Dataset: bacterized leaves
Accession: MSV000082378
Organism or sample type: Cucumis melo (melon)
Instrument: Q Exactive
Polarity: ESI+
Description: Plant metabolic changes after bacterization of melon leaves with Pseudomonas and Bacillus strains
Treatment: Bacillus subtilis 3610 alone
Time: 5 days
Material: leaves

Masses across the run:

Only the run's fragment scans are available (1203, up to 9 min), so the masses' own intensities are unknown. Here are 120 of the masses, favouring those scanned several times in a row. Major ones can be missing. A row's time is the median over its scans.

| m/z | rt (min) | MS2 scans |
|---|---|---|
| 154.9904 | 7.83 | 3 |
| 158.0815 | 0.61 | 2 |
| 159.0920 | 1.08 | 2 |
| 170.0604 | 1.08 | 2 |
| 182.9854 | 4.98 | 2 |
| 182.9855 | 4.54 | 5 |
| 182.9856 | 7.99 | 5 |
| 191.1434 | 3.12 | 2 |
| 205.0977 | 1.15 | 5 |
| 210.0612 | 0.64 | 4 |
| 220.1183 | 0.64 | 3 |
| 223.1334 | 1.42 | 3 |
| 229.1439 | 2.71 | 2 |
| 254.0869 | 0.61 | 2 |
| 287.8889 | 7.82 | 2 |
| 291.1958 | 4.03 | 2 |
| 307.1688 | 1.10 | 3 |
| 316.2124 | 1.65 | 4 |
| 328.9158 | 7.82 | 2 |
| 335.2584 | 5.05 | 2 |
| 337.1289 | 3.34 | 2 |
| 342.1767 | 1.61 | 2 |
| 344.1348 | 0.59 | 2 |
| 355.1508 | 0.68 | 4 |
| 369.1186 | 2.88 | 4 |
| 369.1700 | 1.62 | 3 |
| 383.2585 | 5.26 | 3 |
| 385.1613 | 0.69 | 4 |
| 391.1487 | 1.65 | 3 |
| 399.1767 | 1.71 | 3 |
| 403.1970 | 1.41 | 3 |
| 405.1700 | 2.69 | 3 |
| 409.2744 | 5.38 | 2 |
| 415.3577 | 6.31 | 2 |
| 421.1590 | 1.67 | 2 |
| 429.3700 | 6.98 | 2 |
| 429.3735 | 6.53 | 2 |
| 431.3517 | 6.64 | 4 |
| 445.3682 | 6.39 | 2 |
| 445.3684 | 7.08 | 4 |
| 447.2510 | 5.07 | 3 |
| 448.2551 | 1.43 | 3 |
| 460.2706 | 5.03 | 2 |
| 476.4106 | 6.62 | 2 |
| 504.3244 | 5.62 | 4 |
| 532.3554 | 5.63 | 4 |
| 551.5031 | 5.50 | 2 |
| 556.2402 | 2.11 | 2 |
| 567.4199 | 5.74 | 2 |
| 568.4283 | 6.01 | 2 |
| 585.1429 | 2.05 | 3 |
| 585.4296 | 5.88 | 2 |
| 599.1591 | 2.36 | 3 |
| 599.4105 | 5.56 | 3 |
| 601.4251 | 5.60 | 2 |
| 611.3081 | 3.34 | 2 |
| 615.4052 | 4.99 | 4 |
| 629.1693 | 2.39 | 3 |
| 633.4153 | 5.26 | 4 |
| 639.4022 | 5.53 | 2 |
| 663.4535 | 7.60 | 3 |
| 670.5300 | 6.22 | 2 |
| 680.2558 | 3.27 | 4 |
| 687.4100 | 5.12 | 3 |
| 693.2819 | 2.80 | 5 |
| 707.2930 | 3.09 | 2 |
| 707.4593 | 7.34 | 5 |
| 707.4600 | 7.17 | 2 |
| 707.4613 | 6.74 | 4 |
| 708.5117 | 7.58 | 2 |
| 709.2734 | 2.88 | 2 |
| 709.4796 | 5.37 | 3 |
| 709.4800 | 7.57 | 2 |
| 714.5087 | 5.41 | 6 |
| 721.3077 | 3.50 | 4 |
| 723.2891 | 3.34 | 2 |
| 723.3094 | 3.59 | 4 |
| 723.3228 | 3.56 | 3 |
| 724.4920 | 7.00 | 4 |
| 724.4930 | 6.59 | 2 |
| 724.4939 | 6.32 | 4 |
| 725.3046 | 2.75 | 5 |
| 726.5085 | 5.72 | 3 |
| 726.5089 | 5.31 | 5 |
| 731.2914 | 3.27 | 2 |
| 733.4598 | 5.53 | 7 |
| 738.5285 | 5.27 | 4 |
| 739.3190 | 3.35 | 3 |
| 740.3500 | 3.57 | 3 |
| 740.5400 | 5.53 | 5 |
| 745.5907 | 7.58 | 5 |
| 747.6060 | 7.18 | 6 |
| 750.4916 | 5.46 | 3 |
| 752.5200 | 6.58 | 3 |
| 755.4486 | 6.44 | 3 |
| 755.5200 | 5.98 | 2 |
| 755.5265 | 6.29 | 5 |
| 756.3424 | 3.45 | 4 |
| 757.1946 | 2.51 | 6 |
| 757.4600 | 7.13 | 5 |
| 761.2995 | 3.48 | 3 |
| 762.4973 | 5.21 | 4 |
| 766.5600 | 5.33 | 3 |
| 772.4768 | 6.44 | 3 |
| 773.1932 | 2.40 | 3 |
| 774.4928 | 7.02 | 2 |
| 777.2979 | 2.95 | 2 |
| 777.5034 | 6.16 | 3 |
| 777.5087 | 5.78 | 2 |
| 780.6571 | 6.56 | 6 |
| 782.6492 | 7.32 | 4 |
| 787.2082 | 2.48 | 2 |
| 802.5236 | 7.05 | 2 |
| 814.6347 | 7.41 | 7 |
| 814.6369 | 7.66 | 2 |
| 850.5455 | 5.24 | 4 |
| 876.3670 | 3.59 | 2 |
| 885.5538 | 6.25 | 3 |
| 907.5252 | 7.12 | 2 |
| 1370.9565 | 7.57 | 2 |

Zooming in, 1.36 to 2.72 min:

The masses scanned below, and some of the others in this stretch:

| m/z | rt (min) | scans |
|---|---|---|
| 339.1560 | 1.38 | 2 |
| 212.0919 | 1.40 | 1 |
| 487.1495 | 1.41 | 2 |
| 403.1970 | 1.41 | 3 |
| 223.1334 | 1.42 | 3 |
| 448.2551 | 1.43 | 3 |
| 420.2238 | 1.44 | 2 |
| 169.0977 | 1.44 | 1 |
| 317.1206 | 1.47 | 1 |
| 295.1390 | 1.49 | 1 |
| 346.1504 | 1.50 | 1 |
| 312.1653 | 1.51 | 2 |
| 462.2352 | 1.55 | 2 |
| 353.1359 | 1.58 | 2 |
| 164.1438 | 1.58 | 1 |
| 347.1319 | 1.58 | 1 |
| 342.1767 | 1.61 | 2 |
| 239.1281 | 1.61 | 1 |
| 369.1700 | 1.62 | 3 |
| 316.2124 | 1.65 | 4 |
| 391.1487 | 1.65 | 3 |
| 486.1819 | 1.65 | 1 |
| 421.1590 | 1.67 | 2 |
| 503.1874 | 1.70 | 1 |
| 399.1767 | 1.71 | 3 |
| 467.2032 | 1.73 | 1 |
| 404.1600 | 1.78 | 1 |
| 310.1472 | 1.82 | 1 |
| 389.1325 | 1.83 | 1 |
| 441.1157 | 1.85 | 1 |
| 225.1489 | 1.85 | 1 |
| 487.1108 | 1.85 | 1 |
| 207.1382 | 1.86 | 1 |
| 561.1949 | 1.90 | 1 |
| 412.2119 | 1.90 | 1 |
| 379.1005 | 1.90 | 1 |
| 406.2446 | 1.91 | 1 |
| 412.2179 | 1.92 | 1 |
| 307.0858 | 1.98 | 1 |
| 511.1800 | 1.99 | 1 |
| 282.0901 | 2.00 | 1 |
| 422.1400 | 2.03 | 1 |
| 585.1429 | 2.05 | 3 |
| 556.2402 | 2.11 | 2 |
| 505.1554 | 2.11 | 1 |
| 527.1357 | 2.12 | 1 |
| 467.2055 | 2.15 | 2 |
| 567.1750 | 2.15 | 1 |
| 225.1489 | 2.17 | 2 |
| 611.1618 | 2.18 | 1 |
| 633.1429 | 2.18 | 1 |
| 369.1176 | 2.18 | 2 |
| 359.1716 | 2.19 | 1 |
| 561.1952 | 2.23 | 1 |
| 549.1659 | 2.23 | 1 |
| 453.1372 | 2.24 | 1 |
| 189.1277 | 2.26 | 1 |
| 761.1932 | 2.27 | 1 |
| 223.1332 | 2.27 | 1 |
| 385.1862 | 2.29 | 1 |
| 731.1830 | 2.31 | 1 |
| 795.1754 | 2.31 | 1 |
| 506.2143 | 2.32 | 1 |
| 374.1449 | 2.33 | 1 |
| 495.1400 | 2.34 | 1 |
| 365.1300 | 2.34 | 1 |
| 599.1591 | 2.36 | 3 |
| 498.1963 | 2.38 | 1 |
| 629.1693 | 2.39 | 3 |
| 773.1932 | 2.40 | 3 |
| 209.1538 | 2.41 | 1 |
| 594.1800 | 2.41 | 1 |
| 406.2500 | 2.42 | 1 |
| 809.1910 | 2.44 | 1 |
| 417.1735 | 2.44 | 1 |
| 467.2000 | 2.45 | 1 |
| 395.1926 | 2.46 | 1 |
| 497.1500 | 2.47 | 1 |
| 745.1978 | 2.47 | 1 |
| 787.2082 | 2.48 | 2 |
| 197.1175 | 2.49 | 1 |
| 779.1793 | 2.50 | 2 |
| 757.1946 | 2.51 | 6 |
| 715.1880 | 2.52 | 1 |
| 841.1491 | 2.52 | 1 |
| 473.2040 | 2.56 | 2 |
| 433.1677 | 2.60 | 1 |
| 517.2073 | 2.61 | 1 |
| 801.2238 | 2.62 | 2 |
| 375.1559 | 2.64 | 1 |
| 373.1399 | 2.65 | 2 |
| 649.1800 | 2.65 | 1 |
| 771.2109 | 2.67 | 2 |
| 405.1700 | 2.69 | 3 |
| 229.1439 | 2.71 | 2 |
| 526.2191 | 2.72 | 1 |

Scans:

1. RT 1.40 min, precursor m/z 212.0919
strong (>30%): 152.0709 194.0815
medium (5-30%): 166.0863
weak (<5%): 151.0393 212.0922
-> Losses from the precursor: H2O to 194.0815, CH2O2 to 166.0863, C2H4O2 to 152.0709. Ion C10H14NO4+, likely [M+H]+ of C10H13NO4; structure open.
Candidates for C10H13NO4 [M+H]+, with the chance of each:
- Farinomalein, CC(C)C1=CC(=O)N(CCC(=O)O)C1=O: 0.13
- 6-Maleimidocaproic acid, O=C(O)CCCCCN1C(=O)C=CC1=O: 0.04
- none of these: 0.83

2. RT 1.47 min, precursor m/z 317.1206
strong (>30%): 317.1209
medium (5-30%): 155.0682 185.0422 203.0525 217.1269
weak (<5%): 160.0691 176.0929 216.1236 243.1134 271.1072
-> Losses from the precursor: C6H10O5 to 155.0682. Ion C12H22NaO8+, likely [M+Na]+ of C12H22O8; structure open.

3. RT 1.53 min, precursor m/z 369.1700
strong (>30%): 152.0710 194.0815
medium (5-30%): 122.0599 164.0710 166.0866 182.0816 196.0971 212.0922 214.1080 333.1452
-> Low-mass fragments fit 152.0710 C8H10NO2+, 122.0599 C7H8NO+.

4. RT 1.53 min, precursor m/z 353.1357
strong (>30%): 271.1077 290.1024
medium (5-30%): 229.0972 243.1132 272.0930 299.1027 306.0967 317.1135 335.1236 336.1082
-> Losses from the precursor: NH3 to 336.1082, 2 H2O to 317.1135. Ion C16H21N2O7+, likely [M+H]+ of C16H20N2O7; structure open.

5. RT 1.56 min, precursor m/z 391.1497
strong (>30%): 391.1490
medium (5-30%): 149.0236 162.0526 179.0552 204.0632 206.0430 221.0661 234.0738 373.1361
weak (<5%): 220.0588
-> Candidate ion formulas, none certain: C15H29NaO8P+, score 0.56; C19H23N2O7+, score 0.44. The first would be C15H29O8P as [M+Na]+.

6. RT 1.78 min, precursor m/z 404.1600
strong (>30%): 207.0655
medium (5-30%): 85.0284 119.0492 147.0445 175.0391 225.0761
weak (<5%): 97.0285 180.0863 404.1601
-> Low-mass fragments fit 85.0284 C4H5O2+.

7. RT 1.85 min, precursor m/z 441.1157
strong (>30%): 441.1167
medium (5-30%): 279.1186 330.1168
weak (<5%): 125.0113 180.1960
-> Best ion formula, uncertain: C21H22NaO9+. A better scan would help confirm this.

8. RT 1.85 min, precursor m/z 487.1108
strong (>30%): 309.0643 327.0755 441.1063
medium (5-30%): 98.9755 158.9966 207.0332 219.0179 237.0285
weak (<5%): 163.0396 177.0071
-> Reads as metal adduct ion.

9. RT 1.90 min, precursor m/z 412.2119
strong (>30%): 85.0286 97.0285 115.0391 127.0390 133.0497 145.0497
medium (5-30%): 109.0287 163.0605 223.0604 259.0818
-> Low-mass fragments fit 145.0497 C6H9O4+, 127.0390 C6H7O3+, 115.0391 C5H7O3+, 97.0285 C5H5O2+, 85.0286 C4H5O2+. Candidate ion formulas, none certain: C24H30NO5+, score 0.64.

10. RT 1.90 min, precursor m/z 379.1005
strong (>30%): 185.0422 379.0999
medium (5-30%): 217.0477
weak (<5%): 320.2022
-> Losses from the precursor: C6H10O5 to 217.0477. Ion C16H20NaO9+, likely [M+Na]+ of C16H20O9; structure open.
Candidates for C16H20O9 [M+Na]+, with the chance of each:
- Feruloyl Hexoside, COc1cc(C=CC(=O)OC2OC(CO)C(O)C(O)C2O)ccc1O: 0.44
- COc1cc(C=CC(=O)O)ccc1OC1OC(CO)C(O)C(O)C1O: 0.12
- Gentiopicroside, C=CC1C2=CCOC(=O)C2=COC1OC1OC(CO)C(O)C(O)C1O: 0.09
- none of these: 0.35

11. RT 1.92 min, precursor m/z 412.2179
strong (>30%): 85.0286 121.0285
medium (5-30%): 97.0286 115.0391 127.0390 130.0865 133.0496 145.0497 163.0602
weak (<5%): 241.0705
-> [M+NH4]+ of C17H30O10; a weak lead is 3-Hexenylvicianoside, CCC=CCCOC1OC(COC2OCC(O)C(O)C2O)C(O)C(O)C1O or something close to it.

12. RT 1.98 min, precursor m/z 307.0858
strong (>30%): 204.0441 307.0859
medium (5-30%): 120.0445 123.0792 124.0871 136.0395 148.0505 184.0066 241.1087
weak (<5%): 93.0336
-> [M+H]+ of C13H14N4O3S, probably Cc1cc(C)nc(NS(=O)(=O)c2ccc(NC=O)cc2)n1.
Candidates for C13H14N4O3S [M+H]+, with the chance of each:
- Cc1cc(C)nc(NS(=O)(=O)c2ccc(NC=O)cc2)n1: 0.73
- none of these: 0.27

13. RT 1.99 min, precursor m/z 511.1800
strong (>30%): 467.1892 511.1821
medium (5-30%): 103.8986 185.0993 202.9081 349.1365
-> Losses from the precursor: CO2 to 467.1892. Ion C22H32NaO12+, likely [M+Na]+ of C22H32O12; structure open. A better scan would help confirm this.

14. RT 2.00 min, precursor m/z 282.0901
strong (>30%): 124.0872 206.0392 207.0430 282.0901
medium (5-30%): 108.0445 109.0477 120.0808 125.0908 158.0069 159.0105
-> Low-mass fragments fit 124.0872 C6H10N3+, 120.0808 C8H10N+, 108.0445 C6H6NO+. Commonly read as 120.0808 (phenylalanine immonium), though other structures fit.

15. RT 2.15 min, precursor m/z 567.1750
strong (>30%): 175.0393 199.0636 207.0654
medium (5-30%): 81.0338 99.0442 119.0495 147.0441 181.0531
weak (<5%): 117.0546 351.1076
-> Best ion formula, uncertain: C23H35O14S+. Another ion of the same compound would help confirm this.

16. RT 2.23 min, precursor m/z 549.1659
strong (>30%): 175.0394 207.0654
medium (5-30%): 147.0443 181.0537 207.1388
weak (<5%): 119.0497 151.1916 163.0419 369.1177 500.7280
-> Best ion formula, uncertain: C23H33O13S+.

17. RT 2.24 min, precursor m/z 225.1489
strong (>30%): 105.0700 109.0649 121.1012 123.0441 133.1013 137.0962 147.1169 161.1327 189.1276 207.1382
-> The ion is C13H21O3+.

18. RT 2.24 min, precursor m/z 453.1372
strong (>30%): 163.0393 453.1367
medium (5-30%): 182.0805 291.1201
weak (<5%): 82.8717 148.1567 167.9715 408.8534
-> [M+Na]+ of C19H26O11; a weak lead is Regaloside F, COc1cc(C=CC(=O)OCC(O)COC2OC(CO)C(O)C(O)C2O)ccc1O or something close to it. Class: Glycerolipids. Another ion of the same compound would help confirm this.

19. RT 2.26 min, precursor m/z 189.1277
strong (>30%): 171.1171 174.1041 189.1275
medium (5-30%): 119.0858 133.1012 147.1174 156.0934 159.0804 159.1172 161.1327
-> The ion is C13H17O+.

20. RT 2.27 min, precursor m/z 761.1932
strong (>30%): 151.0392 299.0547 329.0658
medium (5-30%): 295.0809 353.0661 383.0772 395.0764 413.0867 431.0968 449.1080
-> Ion C35H37O19+, likely [M+H]+ of C35H36O19; structure open. Class: Flavonoids.
Candidates for C35H36O19 [M+H]+, with the chance of each:
- COc1cc(C(=O)OCC2OC(OC3C(c4c(O)cc5oc(-c6ccc(O)c(O)c6)cc(=O)c5c4O)OC(CO)C(O)C3O)C(O)C(O)C2O)ccc1O (in silico): 0.16
- COc1cc(C(=O)OCC2OC(Oc3cc4oc(-c5ccc(O)c(O)c5)cc(=O)c4c(O)c3C3OC(CO)C(O)C(O)C3O)C(O)C(O)C2O)ccc1O (in silico): 0.06
- none of these: 0.78

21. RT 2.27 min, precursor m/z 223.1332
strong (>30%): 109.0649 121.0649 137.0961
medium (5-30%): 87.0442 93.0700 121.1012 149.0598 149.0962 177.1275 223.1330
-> The ion is C13H19O3+.

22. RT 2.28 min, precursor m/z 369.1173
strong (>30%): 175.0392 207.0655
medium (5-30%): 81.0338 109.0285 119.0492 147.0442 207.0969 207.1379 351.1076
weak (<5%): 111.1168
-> The ion is C17H21O9+. Class: Cinnamic acids and derivatives.

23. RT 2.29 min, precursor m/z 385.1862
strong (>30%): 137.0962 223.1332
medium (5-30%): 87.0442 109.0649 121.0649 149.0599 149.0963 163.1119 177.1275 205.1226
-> Ion C19H29O8+, likely [M+H]+ of C19H28O8; structure open.
Candidates for C19H28O8 [M+H]+, with the chance of each:
- CC1=CC(=O)CC(C)(C)C1C=CC(=O)COC1OC(CO)C(O)C(O)C1O (in silico): 0.10
- Excoecarioside B, CC1C=CC2(O1)C(COC1OC(CO)C(O)C(O)C1O)=CC(=O)CC2(C)C: 0.07
- none of these: 0.83

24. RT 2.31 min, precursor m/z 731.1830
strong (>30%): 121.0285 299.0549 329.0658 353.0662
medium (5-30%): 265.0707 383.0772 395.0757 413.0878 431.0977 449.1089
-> Ion C34H35O18+, likely [M+H]+ of C34H34O18; structure open.

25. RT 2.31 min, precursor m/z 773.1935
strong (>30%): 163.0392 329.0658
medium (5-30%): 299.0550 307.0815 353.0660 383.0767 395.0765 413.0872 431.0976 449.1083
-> Ion C36H37O19+, likely [M+H]+ of C36H36O19; structure open. Class: Flavonoids.
Candidates for C36H36O19 [M+H]+, with the chance of each:
- O=C(C=Cc1ccc(O)c(O)c1)OCC1OC(OC2C(c3c(O)cc4oc(-c5ccc(O)c(O)c5)cc(=O)c4c3O)OC(CO)C(O)C2O)C(O)C(O)C1O (in silico): 0.14
- O=C(C=Cc1ccc(O)c(O)c1)OCC1OC(Oc2cc3oc(-c4ccc(O)c(O)c4)cc(=O)c3c(O)c2C2OC(CO)C(O)C(O)C2O)C(O)C(O)C1O (in silico): 0.06
- none of these: 0.80

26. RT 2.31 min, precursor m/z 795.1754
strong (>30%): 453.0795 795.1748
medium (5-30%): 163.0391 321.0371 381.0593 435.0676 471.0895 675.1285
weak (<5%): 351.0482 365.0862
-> Ion C36H36NaO19+, likely [M+Na]+ of C36H36O19; structure open. Class: Flavonoids.
Candidates for C36H36O19 [M+Na]+, with the chance of each:
- O=C(C=Cc1ccc(O)c(O)c1)OCC1OC(OC2C(c3c(O)cc4oc(-c5ccc(O)c(O)c5)cc(=O)c4c3O)OC(CO)C(O)C2O)C(O)C(O)C1O (in silico): 0.18
- O=C(C=Cc1ccc(O)c(O)c1)OCC1OC(Oc2cc3oc(-c4ccc(O)c(O)c4)cc(=O)c3c(O)c2C2OC(CO)C(O)C(O)C2O)C(O)C(O)C1O (in silico): 0.03
- none of these: 0.79

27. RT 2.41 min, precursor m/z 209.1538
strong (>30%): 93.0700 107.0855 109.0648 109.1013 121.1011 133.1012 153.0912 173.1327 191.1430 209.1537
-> The ion is C13H21O2+.

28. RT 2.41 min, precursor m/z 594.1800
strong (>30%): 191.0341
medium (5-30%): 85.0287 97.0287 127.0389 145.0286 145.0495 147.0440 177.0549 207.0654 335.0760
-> Low-mass fragments fit 127.0389 C6H7O3+, 97.0287 C5H5O2+, 85.0287 C4H5O2+. Candidate ion formulas, none certain: C31H32NO9S+, score 0.54; C22H32N3O16+, score 0.16. The first would be C31H31NO9S as [M+H]+.

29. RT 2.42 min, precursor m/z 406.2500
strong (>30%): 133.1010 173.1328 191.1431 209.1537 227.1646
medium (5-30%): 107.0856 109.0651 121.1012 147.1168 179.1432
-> Low-mass fragments fit 173.1328 C13H17+, 147.1168 C11H15+, 133.1010 C10H13+, 121.1012 C9H13+, 107.0856 C8H11+.

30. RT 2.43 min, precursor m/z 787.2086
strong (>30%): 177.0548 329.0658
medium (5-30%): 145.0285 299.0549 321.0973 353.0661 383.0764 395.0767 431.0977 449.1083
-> [M+H]+ of C37H38O19: COc1cc(C=CC(=O)OCC2OC(OC3C(c4c(O)cc5oc(-c6ccc(O)c(O)c6)cc(=O)c5c4O)OC(CO)C(O)C3O)C(O)C(O)C2O)ccc1O, or an isomer much like it. Class: Flavonoids.
Candidates for C37H38O19 [M+H]+, with the chance of each:
- COc1cc(C=CC(=O)OCC2OC(OC3C(c4c(O)cc5oc(-c6ccc(O)c(O)c6)cc(=O)c5c4O)OC(CO)C(O)C3O)C(O)C(O)C2O)ccc1O: 0.19
- 7-O-(6-feruoylglucosyl)isoorientin, COc1cc(C=CC(=O)OCC2OC(Oc3cc4oc(-c5ccc(O)c(O)c5)cc(=O)c4c(O)c3C3OC(CO)C(O)C(O)C3O)C(O)C(O)C2O)ccc1O: 0.08
- none of these: 0.73

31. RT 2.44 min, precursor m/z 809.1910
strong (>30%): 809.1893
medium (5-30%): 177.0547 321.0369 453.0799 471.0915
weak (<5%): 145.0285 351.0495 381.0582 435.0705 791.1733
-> Comes out with scan 30, and the two masses fit one molecule, C37H38O19, as [M+H]+ there and [M+Na]+ here. [M+Na]+ of C37H38O19: COc1cc(C=CC(=O)OCC2OC(OC3C(c4c(O)cc5oc(-c6ccc(O)c(O)c6)cc(=O)c5c4O)OC(CO)C(O)C3O)C(O)C(O)C2O)ccc1O, or an isomer much like it. Class: Flavonoids.
Candidates for C37H38O19 [M+Na]+, with the chance of each:
- COc1cc(C=CC(=O)OCC2OC(OC3C(c4c(O)cc5oc(-c6ccc(O)c(O)c6)cc(=O)c5c4O)OC(CO)C(O)C3O)C(O)C(O)C2O)ccc1O: 0.24
- none of these: 0.76

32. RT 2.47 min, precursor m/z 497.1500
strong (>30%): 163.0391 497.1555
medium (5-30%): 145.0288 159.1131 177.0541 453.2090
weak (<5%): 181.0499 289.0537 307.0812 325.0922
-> Low-mass fragments fit 159.1131 C7H15N2O2+. Candidate ion formulas, none certain: C24H25N4O6S+, score 0.14.

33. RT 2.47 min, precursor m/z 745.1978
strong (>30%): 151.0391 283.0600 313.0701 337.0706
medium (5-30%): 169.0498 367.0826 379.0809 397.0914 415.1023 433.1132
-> Ion C35H37O18+, likely [M+H]+ of C35H36O18; structure open.
Candidates for C35H36O18 [M+H]+, with the chance of each:
- COc1cc(C(=O)OCC2OC(OC3C(c4c(O)cc5oc(-c6ccc(O)cc6)cc(=O)c5c4O)OC(CO)C(O)C3O)C(O)C(O)C2O)ccc1O (in silico): 0.10
- none of these: 0.90

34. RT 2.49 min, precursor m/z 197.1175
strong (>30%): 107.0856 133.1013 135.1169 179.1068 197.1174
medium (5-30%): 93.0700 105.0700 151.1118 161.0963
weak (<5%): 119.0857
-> Putatively Loliolide (C11H16O3, [M+H]+): C12=CC(=O)OC1(C)CC(O)CC2(C)C Regioisomers cannot be ruled out by MS2. Class: Organoheterocyclic compounds > Benzofurans.

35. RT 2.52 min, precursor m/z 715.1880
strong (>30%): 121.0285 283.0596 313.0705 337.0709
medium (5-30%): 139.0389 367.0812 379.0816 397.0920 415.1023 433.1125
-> Ion C34H35O17+, likely [M+H]+ of C34H34O17; structure open. Class: Flavonoids.
Candidates for C34H34O17 [M+H]+, with the chance of each:
- O=C(OCC1OC(OC2C(c3c(O)cc4oc(-c5ccc(O)cc5)cc(=O)c4c3O)OC(CO)C(O)C2O)C(O)C(O)C1O)c1ccc(O)cc1 (in silico): 0.15
- O=C(OCC1OC(Oc2cc3oc(-c4ccc(O)cc4)cc(=O)c3c(O)c2C2OC(CO)C(O)C(O)C2O)C(O)C(O)C1O)c1ccc(O)cc1 (in silico): 0.06
- none of these: 0.79

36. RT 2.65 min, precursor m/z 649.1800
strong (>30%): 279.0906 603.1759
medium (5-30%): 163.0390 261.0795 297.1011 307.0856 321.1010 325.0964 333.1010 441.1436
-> Losses from the precursor: CH2O2 to 603.1759. Candidate ion formulas, none certain: C34H30N2NaO10+, score 0.19.

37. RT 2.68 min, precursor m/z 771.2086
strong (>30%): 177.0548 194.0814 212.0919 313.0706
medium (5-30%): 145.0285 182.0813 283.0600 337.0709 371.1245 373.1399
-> Not annotated.

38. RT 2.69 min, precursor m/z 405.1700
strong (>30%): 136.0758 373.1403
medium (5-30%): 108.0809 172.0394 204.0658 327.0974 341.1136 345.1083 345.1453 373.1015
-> Low-mass fragments fit 136.0758 C8H10NO+, 108.0809 C7H10N+. Commonly read as 136.0758 (tyrosine immonium), though other structures fit.

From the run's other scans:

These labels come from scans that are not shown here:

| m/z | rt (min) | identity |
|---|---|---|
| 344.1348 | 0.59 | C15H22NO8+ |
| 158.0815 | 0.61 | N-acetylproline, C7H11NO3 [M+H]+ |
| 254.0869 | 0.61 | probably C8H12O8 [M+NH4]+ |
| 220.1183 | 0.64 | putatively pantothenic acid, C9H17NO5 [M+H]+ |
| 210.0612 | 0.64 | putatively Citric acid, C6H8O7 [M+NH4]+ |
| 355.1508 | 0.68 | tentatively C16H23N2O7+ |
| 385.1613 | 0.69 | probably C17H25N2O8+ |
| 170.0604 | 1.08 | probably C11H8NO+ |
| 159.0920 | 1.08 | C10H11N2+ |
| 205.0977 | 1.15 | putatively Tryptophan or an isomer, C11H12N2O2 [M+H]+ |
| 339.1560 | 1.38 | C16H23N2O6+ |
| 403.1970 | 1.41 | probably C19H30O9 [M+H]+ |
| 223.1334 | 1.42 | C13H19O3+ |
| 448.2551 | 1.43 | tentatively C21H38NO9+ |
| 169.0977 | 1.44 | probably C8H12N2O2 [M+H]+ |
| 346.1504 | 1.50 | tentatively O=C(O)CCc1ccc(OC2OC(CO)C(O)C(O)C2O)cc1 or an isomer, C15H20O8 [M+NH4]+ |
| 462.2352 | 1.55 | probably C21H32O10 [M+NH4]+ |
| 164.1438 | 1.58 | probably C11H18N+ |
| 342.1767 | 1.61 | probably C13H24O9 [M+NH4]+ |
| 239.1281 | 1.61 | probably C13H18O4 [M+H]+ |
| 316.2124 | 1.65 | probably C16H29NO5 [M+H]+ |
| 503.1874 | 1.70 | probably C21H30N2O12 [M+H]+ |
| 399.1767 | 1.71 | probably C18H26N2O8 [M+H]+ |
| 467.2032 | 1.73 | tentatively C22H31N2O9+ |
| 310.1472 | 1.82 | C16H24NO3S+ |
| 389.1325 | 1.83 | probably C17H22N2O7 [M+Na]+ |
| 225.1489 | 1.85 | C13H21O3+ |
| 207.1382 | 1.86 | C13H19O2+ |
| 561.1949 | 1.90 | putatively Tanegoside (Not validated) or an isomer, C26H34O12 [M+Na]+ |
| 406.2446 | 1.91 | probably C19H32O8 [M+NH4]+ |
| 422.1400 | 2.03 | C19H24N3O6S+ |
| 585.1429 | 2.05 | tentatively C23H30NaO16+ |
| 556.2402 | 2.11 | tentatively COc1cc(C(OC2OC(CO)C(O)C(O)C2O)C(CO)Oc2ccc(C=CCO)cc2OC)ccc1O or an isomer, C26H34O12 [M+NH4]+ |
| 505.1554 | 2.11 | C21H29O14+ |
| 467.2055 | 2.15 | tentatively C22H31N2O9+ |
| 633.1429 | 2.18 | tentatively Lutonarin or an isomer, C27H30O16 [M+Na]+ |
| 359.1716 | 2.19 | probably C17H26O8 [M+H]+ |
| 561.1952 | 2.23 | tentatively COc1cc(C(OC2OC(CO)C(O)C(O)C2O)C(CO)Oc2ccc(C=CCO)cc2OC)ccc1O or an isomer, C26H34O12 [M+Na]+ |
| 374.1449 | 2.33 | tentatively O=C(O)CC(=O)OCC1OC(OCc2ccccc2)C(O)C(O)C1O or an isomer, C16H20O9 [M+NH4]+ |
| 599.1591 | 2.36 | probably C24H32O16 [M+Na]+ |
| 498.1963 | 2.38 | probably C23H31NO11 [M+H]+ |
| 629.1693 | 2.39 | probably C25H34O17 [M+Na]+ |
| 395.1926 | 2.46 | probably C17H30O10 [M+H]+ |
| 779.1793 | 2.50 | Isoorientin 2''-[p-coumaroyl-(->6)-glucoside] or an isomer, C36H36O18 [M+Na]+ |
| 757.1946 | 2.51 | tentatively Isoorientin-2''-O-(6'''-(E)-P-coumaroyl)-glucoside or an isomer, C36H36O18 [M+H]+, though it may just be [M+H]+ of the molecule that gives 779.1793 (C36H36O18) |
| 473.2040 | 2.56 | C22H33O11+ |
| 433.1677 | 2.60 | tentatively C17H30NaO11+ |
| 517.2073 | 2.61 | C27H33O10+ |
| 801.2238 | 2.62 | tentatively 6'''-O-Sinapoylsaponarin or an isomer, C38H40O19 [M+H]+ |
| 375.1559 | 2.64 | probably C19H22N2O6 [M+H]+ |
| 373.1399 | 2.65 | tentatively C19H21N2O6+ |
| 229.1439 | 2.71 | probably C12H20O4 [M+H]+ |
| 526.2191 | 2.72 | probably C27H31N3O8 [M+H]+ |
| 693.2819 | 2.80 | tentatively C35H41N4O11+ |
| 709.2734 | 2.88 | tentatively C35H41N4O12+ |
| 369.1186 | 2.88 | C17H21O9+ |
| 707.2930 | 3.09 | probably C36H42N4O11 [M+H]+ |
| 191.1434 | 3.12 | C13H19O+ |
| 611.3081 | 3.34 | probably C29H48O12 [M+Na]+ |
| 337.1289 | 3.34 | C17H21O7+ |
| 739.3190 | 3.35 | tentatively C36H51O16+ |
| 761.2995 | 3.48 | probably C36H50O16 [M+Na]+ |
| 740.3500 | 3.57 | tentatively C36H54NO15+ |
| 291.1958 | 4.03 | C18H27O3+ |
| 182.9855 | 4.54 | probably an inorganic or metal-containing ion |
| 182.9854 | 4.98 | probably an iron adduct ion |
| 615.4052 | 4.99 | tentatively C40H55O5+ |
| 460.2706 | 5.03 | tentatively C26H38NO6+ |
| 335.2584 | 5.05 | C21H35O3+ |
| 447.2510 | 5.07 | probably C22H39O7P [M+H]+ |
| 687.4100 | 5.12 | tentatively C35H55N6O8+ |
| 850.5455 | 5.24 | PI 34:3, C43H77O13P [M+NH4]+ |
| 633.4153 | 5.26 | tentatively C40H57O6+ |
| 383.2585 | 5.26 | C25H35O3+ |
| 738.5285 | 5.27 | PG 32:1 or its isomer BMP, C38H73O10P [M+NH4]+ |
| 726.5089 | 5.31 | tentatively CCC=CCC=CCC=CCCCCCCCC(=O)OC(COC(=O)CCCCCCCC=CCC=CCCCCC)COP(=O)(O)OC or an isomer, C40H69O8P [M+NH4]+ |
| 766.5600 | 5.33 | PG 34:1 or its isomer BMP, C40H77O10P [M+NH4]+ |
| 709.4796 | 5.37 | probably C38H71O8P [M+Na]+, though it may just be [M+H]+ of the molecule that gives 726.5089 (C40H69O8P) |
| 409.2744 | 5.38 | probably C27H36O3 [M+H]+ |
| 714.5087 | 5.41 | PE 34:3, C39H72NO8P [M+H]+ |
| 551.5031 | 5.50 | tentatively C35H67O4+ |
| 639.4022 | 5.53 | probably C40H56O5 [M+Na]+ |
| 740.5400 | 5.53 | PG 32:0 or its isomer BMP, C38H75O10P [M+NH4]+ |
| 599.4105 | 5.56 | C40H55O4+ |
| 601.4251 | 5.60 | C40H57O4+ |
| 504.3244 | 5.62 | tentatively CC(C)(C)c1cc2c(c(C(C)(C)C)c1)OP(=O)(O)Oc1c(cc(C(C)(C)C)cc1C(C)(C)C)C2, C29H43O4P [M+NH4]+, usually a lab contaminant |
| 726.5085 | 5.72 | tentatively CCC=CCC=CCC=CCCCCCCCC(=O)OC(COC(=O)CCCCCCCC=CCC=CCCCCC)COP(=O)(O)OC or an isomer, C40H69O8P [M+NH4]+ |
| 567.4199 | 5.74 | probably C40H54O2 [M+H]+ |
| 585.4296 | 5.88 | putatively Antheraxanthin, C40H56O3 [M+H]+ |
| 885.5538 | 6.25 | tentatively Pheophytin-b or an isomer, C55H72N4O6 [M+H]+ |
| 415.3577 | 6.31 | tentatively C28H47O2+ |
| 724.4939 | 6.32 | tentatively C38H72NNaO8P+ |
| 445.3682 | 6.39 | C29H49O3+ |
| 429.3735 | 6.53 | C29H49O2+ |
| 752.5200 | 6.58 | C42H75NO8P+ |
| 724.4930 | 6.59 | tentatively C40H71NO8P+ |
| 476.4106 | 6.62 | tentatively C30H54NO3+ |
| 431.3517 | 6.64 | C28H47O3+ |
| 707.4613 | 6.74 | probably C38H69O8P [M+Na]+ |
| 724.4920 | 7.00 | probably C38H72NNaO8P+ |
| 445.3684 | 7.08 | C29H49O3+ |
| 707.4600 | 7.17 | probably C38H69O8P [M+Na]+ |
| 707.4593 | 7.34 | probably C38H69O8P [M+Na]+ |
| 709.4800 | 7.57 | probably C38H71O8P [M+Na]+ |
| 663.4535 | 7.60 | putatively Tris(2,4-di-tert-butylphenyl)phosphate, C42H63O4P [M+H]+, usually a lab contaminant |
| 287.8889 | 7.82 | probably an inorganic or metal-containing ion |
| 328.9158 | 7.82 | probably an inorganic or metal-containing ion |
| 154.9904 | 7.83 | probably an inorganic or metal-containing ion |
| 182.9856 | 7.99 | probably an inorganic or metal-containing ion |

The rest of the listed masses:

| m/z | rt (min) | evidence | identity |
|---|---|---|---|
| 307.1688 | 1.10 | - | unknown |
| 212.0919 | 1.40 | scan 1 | probably C10H13NO4 [M+H]+ |
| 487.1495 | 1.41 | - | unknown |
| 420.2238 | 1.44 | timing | probably [M+NH4]+ of the molecule that gives 403.1970 (C19H30O9) |
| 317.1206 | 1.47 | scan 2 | probably C12H22O8 [M+Na]+ |
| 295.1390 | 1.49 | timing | probably [M+H]+ of the molecule that gives 317.1206 (C12H22O8) |
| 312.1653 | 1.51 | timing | probably [M+NH4]+ of the molecule that gives 317.1206 (C12H22O8) |
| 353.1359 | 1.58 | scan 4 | probably C16H20N2O7 [M+H]+ |
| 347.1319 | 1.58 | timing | probably [M+Na]+ of the molecule that gives 342.1767 (C13H24O9) |
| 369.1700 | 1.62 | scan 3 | unknown |
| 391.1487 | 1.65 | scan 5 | unknown |
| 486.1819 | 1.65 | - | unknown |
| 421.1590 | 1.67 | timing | probably [M+Na]+ of the molecule that gives 399.1767 (C18H26N2O8) |
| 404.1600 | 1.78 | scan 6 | unknown |
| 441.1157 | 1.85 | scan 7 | tentatively C21H22NaO9+ |
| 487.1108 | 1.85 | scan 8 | probably a metal adduct ion |
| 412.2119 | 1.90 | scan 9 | unknown |
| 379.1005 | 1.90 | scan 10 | probably C16H20O9 [M+Na]+ |
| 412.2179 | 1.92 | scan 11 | tentatively 3-Hexenylvicianoside or an isomer, C17H30O10 [M+NH4]+ |
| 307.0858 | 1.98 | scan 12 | likely Cc1cc(C)nc(NS(=O)(=O)c2ccc(NC=O)cc2)n1, C13H14N4O3S [M+H]+ |
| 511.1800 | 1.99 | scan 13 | probably C22H32O12 [M+Na]+ |
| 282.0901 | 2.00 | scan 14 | unknown |
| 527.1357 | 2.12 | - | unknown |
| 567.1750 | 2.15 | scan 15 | tentatively C23H35O14S+ |
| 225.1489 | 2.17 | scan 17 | C13H21O3+ |
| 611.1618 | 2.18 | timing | probably [M+H]+ of the molecule that gives 633.1429 (tentatively Lutonarin or an isomer) |
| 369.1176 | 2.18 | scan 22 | C17H21O9+ |
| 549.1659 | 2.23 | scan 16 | tentatively C23H33O13S+ |
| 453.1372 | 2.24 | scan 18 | tentatively Regaloside F or an isomer, C19H26O11 [M+Na]+ |
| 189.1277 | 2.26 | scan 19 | C13H17O+ |
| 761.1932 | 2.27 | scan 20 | probably C35H36O19 [M+H]+ |
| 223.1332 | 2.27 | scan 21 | C13H19O3+ |
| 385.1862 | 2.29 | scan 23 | probably C19H28O8 [M+H]+ |
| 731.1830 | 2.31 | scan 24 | probably C34H34O18 [M+H]+ |
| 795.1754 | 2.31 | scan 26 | probably C36H36O19 [M+Na]+ |
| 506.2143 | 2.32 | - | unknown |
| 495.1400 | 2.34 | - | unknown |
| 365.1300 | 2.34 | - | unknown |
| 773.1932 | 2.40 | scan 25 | probably C36H36O19 [M+H]+ |
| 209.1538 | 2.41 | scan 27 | C13H21O2+ |
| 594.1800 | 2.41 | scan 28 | unknown |
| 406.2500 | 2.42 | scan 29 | unknown |
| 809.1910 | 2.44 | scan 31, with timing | probably [M+Na]+ of the molecule that gives 787.2082 (C37H38O19) |
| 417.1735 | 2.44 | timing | probably [M+Na]+ of the molecule that gives 395.1926 (C17H30O10) |
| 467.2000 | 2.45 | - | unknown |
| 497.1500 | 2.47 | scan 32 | unknown |
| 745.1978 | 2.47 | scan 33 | probably C35H36O18 [M+H]+ |
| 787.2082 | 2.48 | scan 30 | COc1cc(C=CC(=O)OCC2OC(OC3C(c4c(O)cc5oc(-c6ccc(O)c(O)c6)cc(=O)c5c4O)OC(CO)C(O)C3O)C(O)C(O)C2O)ccc1O or an isomer, C37H38O19 [M+H]+ |
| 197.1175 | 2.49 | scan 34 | putatively Loliolide, C11H16O3 [M+H]+ |
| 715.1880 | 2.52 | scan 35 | probably C34H34O17 [M+H]+ |
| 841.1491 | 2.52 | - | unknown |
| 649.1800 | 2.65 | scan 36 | unknown |
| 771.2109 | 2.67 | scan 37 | unknown |
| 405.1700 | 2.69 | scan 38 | unknown |
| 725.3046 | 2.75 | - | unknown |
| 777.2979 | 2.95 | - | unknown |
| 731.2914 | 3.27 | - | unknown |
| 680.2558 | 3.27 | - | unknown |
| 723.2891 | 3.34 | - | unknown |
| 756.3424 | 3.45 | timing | probably [M+NH4]+ of the molecule that gives 761.2995 (C36H50O16) |
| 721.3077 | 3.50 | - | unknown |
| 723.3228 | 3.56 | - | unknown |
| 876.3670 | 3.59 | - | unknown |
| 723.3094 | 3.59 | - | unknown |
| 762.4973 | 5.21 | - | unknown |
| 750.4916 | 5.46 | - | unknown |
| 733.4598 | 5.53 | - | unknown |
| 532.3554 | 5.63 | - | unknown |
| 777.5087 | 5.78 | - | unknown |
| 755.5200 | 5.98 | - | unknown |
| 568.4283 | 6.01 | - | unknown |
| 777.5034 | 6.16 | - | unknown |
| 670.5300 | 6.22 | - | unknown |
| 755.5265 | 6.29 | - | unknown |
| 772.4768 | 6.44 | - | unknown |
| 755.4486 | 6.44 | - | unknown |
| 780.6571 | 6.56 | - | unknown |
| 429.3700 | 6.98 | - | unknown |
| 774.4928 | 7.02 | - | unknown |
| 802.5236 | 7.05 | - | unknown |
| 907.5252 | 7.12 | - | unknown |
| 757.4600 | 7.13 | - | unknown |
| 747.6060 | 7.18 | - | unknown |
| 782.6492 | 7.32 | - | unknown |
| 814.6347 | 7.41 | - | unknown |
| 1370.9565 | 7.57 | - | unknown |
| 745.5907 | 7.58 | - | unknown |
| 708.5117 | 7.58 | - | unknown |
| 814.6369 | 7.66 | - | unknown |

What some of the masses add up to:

- At 1.41 min, 2 masses probably come from one molecule, C19H30O9: 403.1970 [M+H]+ and 420.2238 [M+NH4]+.
- At 1.47 min, 3 masses probably come from one molecule, C12H22O8: 317.1206 [M+Na]+, 295.1390 [M+H]+ and 312.1653 [M+NH4]+.
- At 1.61 min, 2 masses probably come from one molecule, C13H24O9: 342.1767 [M+NH4]+ and 347.1319 [M+Na]+.
- At 1.71 min, 2 masses probably come from one molecule, C18H26N2O8: 399.1767 [M+H]+ and 421.1590 [M+Na]+.
- At 2.18 min, 2 masses probably come from one molecule, tentatively Lutonarin or an isomer (C27H30O16): 633.1429 [M+Na]+ and 611.1618 [M+H]+.
- At 2.46 min, 2 masses probably come from one molecule, C17H30O10: 395.1926 [M+H]+ and 417.1735 [M+Na]+.
- At 2.48 min, 2 masses probably come from one molecule, COc1cc(C=CC(=O)OCC2OC(OC3C(c4c(O)cc5oc(-c6ccc(O)c(O)c6)cc(=O)c5c4O)OC(CO)C(O)C3O)C(O)C(O)C2O)ccc1O or an isomer (C37H38O19): 787.2082 [M+H]+ and 809.1910 [M+Na]+.
- At 3.48 min, 2 masses probably come from one molecule, C36H50O16: 761.2995 [M+Na]+ and 756.3424 [M+NH4]+.